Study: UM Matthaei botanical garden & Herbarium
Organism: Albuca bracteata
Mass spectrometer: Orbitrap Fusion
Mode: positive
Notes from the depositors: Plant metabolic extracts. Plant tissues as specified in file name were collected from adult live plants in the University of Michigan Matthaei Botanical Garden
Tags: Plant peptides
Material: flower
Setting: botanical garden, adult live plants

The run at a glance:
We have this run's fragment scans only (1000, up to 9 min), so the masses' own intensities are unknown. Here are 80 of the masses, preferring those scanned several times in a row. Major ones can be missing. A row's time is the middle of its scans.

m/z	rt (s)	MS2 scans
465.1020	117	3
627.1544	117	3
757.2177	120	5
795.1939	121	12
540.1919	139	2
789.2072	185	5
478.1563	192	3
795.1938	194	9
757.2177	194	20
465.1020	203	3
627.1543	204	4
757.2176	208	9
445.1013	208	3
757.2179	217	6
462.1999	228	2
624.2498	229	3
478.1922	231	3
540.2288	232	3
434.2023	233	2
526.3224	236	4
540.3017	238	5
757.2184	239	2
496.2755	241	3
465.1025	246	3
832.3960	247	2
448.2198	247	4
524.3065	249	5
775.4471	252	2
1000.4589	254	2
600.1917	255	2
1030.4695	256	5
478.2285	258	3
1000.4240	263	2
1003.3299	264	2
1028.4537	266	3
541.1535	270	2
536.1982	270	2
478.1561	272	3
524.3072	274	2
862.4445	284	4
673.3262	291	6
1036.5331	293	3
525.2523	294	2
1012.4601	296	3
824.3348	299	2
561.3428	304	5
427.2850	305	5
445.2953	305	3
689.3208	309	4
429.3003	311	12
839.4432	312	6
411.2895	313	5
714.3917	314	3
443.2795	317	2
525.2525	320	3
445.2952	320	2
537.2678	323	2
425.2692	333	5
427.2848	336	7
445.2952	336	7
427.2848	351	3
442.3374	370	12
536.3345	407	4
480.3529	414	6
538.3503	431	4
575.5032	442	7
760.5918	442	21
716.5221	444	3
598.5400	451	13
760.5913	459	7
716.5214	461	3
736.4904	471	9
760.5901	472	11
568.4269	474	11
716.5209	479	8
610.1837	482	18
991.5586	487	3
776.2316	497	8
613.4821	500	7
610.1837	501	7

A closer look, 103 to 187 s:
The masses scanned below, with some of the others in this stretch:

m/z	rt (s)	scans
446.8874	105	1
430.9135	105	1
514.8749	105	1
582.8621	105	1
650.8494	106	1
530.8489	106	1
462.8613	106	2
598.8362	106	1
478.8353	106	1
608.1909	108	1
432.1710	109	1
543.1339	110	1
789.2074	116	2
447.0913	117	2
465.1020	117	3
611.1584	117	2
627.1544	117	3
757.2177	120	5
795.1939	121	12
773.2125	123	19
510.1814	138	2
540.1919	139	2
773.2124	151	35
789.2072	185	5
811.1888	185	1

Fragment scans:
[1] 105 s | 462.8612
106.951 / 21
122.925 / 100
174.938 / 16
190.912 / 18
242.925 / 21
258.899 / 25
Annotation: Reads as inorganic or metal-containing ion. (p = 0.80)

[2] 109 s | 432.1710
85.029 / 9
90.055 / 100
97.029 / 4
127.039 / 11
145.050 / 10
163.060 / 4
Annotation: Formula only (level 4): ion C15H30NO13+; adduct uncertain.
Annotated peaks: 85.029 = C4H5O2+; 97.029 = C5H5O2+; 127.039 = C6H7O3+; 145.050 = C6H9O4+; 163.060 = C6H11O5+

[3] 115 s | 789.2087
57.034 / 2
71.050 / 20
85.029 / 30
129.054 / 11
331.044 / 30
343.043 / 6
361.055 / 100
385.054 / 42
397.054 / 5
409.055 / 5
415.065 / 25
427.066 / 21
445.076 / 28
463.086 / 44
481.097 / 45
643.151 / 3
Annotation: C33H41O22+; most likely C33H40O22 as [M+H]+. No structure assigned. (p = 0.99). Likely class: Flavonoids.
Annotated peaks: 71.050 = C4H7O+; 85.029 = C4H5O2+; 129.054 = C6H9O3+; 331.044 = C16H11O8+; 361.055 = C17H13O9+; 385.054 = C19H13O9+; 397.054 = C20H13O9+; 409.055 = C21H13O9+; 415.065 = C20H15O10+; 427.066 = C21H15O10+; 445.076 = C21H17O11+; 463.086 = C21H19O12+; 481.097 = C21H21O13+

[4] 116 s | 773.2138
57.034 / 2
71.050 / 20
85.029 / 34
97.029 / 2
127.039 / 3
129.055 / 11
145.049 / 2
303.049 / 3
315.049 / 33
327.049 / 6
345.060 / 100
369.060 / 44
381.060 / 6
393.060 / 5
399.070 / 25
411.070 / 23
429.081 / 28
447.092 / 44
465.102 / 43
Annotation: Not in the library, but it fragments like a known compound (CC1OC(OC2C(c3c(O)cc(OC4OC(CO)C(O)C(O)C4O)c4c(=O)cc(-c5ccc(O)cc5)oc34)OC(CO)C(O)C2O)C(O)C(O)C1O) offset by +31.9898 = +O2. That gives C33H40O21 ([M+H]+). Reads as two more oxygens. The link is tentative.
Annotated peaks: 71.050 = C4H7O+; 85.029 = C4H5O2+; 97.029 = C5H5O2+; 127.039 = C6H7O3+; 303.049 = C15H11O7+; 315.049 = C16H11O7+; 327.049 = C17H11O7+; 345.060 = C17H13O8+; 369.060 = C19H13O8+; 381.060 = C20H13O8+; 399.070 = C20H15O9+; 411.070 = C21H15O9+; 429.081 = C21H17O10+; 447.092 = C21H19O11+; 465.102 = C21H21O12+

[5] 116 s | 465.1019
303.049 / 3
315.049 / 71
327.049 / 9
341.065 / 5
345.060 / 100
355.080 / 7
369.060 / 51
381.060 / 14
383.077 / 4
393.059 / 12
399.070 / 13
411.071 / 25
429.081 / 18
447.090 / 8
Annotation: Composition C21H21O12+; not identified further. (p = 1.00).
Annotated peaks: 315.049 = C16H11O7+; 327.049 = C17H11O7+; 341.065 = C18H13O7+; 345.060 = C17H13O8+; 355.080 = C19H15O7+; 369.060 = C19H13O8+; 381.060 = C20H13O8+; 393.059 = C21H13O8+; 399.070 = C20H15O9+; 411.071 = C21H15O9+ loss of 3 H2O; 429.081 = C21H17O10+ loss of 2 H2O

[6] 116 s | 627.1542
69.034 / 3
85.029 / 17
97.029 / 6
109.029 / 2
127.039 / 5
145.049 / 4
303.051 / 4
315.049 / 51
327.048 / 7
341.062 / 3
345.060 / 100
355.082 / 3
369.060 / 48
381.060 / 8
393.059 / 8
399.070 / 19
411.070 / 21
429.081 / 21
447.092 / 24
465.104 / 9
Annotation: Level 3: related to the [M+H]+ ion of Vitexin 2''-O-beta-D-glucoside, O=c1cc(-c2ccc(O)cc2)oc2c(C3OC(CO)C(O)C(O)C3OC3OC(CO)C(O)C(O)C3O)c(O)cc(O)c12, with +O2 (+31.9898 Da). Likely C27H30O17, observed as [M+H]+. Suggests two more oxygens. Treat the relationship as a lead only.
Annotated peaks: 69.034 = C4H5O+; 85.029 = C4H5O2+; 97.029 = C5H5O2+; 109.029 = C6H5O2+; 127.039 = C6H7O3+; 303.051 = C15H11O7+; 315.049 = C16H11O7+; 345.060 = C17H13O8+; 355.082 = C19H15O7+; 369.060 = C19H13O8+; 399.070 = C20H15O9+; 429.081 = C21H17O10+; 447.092 = C21H19O11+; 465.104 = C21H21O12+

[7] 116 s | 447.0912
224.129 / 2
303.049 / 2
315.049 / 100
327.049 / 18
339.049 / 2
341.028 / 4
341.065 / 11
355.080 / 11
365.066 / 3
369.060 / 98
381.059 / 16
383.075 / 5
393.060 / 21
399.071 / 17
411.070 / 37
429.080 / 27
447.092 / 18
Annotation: Composition C21H19O11+; not identified further. (p = 0.99).
Annotated peaks: 315.049 = C16H11O7+; 327.049 = C17H11O7+; 341.065 = C18H13O7+; 355.080 = C19H15O7+ loss of C2H4O4; 369.060 = C19H13O8+ loss of C2H6O3; 383.075 = C20H15O8+ loss of CH2O2 + H2O; 393.060 = C21H13O8+ loss of 3 H2O; 399.071 = C20H15O9+ loss of CH4O2; 411.070 = C21H15O9+ loss of 2 H2O; 429.080 = C21H17O10+ loss of H2O; 447.092 = precursor
Possible structures for C21H20O12 [M+H-H2O]+ (probability): 6-C-Glucosylquercetin, O=c1c(O)c(-c2ccc(O)c(O)c2)oc2cc(O)c(C3OC(CO)C(O)C(O)C3O)c(O)c12 (0.10); something else (0.90)

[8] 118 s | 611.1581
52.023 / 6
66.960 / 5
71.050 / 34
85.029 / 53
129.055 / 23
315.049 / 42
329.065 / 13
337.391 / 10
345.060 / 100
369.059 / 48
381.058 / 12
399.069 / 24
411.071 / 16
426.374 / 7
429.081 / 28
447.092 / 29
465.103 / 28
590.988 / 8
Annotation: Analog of isovitexin 2''-O-rhamnoside (CC1OC(OC2C(c3c(O)cc4oc(-c5ccc(O)cc5)cc(=O)c4c3O)OC(CO)C(O)C2O)C(O)C(O)C1O); mass difference +31.9898, +O2. Likely C27H30O16, observed as [M+H]+. The link is tentative.
Annotated peaks: 71.050 = C4H7O+; 85.029 = C4H5O2+; 129.055 = C6H9O3+; 315.049 = C16H11O7+; 329.065 = C17H13O7+; 345.060 = C17H13O8+; 369.059 = C19H13O8+; 429.081 = C21H17O10+; 447.092 = C21H19O11+; 465.103 = C21H21O12+

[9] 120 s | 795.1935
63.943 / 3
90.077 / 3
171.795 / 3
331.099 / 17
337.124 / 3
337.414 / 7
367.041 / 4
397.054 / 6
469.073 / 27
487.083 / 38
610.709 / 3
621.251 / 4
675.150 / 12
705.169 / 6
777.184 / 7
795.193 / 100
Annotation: C33H40NaO21+; most likely C33H40O21 as [M+Na]+. No structure assigned. (p = 0.96).
Annotated peaks: 331.099 = C12H20NaO9+; 337.124 = C24H17O2+; 367.041 = C17H12NaO8+; 469.073 = C21H18NaO11+; 487.083 = C21H20NaO12+; 675.150 = C29H32NaO17+; 705.169 = C32H33O18+; 777.184 = C33H38NaO20+ loss of H2O; 795.193 = precursor

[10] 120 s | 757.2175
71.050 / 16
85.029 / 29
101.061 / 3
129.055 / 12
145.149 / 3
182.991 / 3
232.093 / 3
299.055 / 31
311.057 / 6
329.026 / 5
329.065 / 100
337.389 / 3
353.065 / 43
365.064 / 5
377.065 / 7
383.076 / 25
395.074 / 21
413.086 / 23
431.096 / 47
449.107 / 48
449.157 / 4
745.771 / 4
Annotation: Composition C33H41O20+; not identified further. (p = 1.00). Likely class: Flavonoids.
Annotated peaks: 71.050 = C4H7O+; 85.029 = C4H5O2+; 129.055 = C6H9O3+; 299.055 = C16H11O6+; 311.057 = C17H11O6+; 329.065 = C17H13O7+; 353.065 = C19H13O7+; 365.064 = C20H13O7+; 377.065 = C21H13O7+; 383.076 = C20H15O8+; 413.086 = C21H17O9+; 431.096 = C21H19O10+; 449.107 = C21H21O11+

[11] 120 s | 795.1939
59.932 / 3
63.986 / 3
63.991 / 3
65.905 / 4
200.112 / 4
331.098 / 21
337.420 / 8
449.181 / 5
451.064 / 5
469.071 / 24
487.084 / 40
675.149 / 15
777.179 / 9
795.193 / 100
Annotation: Composition C33H40NaO21+; not identified further. A better scan would help confirm this. (p = 0.92).
Annotated peaks: 331.098 = C21H15O4+; 451.064 = C21H16NaO10+; 487.084 = C21H20NaO12+; 795.193 = precursor
Possible structures for C33H40O21 [M+Na]+ (probability): quercetin 3-rutinoside-7-galactoside, CC1OC(OCC2OC(Oc3c(-c4ccc(O)c(O)c4)oc4cc(OC5OC(CO)C(O)C(O)C5O)cc(O)c4c3=O)C(O)C(O)C2O)C(O)C(O)C1O (0.05); Quercetin 3-rutinoside-4'-glucoside, CC1OC(OCC2OC(Oc3c(-c4ccc(OC5OC(CO)C(O)C(O)C5O)c(O)c4)oc4cc(O)cc(O)c4c3=O)C(O)C(O)C2O)C(O)C(O)C1O (0.05); CC1OC(OCC2OC(Oc3c(-c4ccc(O)cc4)oc4cc(O)c(OC5OC(CO)C(O)C(O)C5O)c(O)c4c3=O)C(O)C(O)C2O)C(O)C(O)C1O (0.03); something else (0.87)

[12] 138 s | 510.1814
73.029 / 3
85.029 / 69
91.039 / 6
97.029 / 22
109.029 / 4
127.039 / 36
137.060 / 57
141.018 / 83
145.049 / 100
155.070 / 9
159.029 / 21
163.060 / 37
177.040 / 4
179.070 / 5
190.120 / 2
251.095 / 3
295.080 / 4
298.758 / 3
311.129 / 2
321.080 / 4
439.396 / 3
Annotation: Composition C20H32NO14+; not identified further. (p = 0.96). Likely class: Organooxygen compounds.
Annotated peaks: 85.029 = C4H5O2+; 91.039 = C3H7O3+; 97.029 = C5H5O2+; 127.039 = C6H7O3+; 137.060 = C8H9O2+; 141.018 = C6H5O4+; 145.049 = C6H9O4+; 155.070 = C8H11O3+; 159.029 = C6H7O5+; 163.060 = C6H11O5+; 179.070 = C10H11O3+

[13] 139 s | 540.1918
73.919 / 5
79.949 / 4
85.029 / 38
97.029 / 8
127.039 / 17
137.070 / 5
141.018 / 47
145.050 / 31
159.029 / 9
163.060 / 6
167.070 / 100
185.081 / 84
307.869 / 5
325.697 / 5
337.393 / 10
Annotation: Composition C21H34NO15+; not identified further. (p = 1.00).
Annotated peaks: 85.029 = C4H5O2+; 97.029 = C5H5O2+; 127.039 = C6H7O3+; 141.018 = C6H5O4+; 145.050 = C6H9O4+; 159.029 = C6H7O5+; 163.060 = C6H11O5+; 167.070 = C9H11O3+; 185.081 = C9H13O4+

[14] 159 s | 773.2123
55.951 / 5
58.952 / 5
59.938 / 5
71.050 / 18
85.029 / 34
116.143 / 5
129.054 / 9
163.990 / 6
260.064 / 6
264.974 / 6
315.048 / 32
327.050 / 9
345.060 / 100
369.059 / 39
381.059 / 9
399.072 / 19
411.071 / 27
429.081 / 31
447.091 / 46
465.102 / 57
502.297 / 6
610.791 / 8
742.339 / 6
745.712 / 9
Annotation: C33H41O21+; most likely C33H40O21 as [M+H]+. No structure assigned. (p = 0.98). Likely class: Flavonoids.
Annotated peaks: 71.050 = C4H7O+; 85.029 = C4H5O2+; 129.054 = C6H9O3+; 327.050 = C17H11O7+; 345.060 = C17H13O8+; 369.059 = C19H13O8+; 399.072 = C20H15O9+; 411.071 = C21H15O9+; 429.081 = C21H17O10+; 447.091 = C21H19O11+; 465.102 = C21H21O12+

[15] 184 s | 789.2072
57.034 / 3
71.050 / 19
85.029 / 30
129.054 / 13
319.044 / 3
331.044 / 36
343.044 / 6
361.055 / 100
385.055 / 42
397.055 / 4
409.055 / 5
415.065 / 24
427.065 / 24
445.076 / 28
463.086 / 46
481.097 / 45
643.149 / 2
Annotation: C33H41O22+; most likely C33H40O22 as [M+H]+. No structure assigned. (p = 0.99). Likely class: Flavonoids.
Annotated peaks: 71.050 = C4H7O+; 85.029 = C4H5O2+; 129.054 = C6H9O3+; 331.044 = C16H11O8+; 343.044 = C17H11O8+; 361.055 = C17H13O9+; 385.055 = C19H13O9+; 397.055 = C20H13O9+; 409.055 = C21H13O9+; 415.065 = C20H15O10+; 427.065 = C21H15O10+; 445.076 = C21H17O11+; 463.086 = C21H19O12+; 481.097 = C21H21O13+

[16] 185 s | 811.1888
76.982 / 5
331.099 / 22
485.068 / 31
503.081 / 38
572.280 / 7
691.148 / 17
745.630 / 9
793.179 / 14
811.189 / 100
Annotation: Elutes with scan 15, and the two masses fit one molecule, C33H40O22, as [M+H]+ there and [M+Na]+ here. The ion is then C33H40NaO22+.
Annotated peaks: 331.099 = C12H20NaO9+; 485.068 = C21H18NaO12+; 793.179 = C33H38NaO21+ loss of H2O; 811.189 = precursor

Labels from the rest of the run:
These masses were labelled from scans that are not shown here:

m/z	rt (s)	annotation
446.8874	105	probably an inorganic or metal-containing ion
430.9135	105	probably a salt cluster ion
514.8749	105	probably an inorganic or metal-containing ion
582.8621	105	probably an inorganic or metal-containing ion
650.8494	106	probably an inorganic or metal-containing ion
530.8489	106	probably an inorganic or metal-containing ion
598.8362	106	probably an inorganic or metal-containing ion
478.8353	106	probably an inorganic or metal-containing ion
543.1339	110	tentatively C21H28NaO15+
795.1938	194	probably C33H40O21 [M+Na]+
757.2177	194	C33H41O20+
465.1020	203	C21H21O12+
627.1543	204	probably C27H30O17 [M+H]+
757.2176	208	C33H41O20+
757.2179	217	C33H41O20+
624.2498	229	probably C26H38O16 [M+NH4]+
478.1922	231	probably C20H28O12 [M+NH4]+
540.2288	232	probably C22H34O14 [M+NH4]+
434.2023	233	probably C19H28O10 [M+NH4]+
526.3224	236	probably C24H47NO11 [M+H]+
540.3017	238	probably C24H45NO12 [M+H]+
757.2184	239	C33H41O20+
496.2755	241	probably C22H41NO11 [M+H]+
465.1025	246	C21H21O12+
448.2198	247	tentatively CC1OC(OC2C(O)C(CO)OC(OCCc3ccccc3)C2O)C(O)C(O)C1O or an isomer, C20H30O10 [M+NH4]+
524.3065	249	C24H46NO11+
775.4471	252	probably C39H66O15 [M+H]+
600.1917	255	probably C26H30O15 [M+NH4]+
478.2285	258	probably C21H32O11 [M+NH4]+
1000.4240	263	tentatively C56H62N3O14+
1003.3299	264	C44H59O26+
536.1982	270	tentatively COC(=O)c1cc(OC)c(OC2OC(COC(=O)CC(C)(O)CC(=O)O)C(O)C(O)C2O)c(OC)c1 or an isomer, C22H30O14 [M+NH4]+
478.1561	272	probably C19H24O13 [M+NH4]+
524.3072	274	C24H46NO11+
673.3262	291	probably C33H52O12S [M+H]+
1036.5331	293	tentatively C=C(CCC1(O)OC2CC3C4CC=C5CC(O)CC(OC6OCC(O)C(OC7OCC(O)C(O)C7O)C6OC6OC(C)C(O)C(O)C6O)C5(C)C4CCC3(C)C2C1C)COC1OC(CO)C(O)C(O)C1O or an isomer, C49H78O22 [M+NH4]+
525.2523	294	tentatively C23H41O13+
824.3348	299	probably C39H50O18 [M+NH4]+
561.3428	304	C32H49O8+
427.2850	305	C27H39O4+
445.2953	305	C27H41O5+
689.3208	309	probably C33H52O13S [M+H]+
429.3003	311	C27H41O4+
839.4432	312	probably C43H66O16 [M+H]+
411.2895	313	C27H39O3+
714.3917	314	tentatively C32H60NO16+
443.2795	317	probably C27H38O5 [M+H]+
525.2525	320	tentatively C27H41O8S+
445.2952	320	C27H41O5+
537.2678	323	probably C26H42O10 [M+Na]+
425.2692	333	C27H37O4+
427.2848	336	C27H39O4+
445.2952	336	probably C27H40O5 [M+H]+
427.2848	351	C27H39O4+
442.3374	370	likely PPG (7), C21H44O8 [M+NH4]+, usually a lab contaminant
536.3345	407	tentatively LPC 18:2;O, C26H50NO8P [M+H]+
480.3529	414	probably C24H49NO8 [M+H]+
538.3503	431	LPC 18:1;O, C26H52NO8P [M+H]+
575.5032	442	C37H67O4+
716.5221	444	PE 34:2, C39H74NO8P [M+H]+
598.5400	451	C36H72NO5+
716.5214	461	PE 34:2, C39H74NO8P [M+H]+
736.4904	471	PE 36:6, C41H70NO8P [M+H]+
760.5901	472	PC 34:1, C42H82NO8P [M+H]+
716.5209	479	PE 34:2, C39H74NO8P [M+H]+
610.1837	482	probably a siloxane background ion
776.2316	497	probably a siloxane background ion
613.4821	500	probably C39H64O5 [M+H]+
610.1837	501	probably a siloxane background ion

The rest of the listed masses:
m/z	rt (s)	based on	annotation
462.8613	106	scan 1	probably an inorganic or metal-containing ion
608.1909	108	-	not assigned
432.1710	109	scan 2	C15H30NO13+
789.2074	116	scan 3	probably C33H40O22 [M+H]+
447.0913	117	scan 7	C21H19O11+
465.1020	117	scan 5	C21H21O12+
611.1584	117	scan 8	probably C27H30O16 [M+H]+
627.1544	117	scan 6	probably C27H30O17 [M+H]+
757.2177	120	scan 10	C33H41O20+
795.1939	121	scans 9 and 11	probably C33H40O21 [M+Na]+
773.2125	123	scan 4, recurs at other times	probably C33H40O21 [M+H]+ (perhaps background, or a peak's tail)
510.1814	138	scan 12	C20H32NO14+
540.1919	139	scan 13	C21H34NO15+
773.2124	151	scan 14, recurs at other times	probably C33H40O21 [M+H]+ (perhaps background, or a peak's tail)
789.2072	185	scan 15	probably C33H40O22 [M+H]+
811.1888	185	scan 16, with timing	probably [M+Na]+ of the molecule that gives 789.2072 (C33H40O22)
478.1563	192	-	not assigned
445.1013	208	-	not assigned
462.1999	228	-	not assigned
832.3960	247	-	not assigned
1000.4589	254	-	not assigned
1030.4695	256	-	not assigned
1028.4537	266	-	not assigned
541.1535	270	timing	probably [M+Na]+ of the molecule that gives 536.1982 (C22H30O14)
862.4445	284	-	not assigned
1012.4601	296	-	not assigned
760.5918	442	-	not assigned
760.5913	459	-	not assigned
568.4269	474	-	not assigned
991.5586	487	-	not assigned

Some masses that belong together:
- At 185 s, 2 masses probably come from one molecule, C33H40O22: 789.2072 [M+H]+ and 811.1888 [M+Na]+.
- At 270 s, 2 masses probably come from one molecule, tentatively COC(=O)c1cc(OC)c(OC2OC(COC(=O)CC(C)(O)CC(=O)O)C(O)C(O)C2O)c(OC)c1 or an isomer (C22H30O14): 536.1982 [M+NH4]+ and 541.1535 [M+Na]+.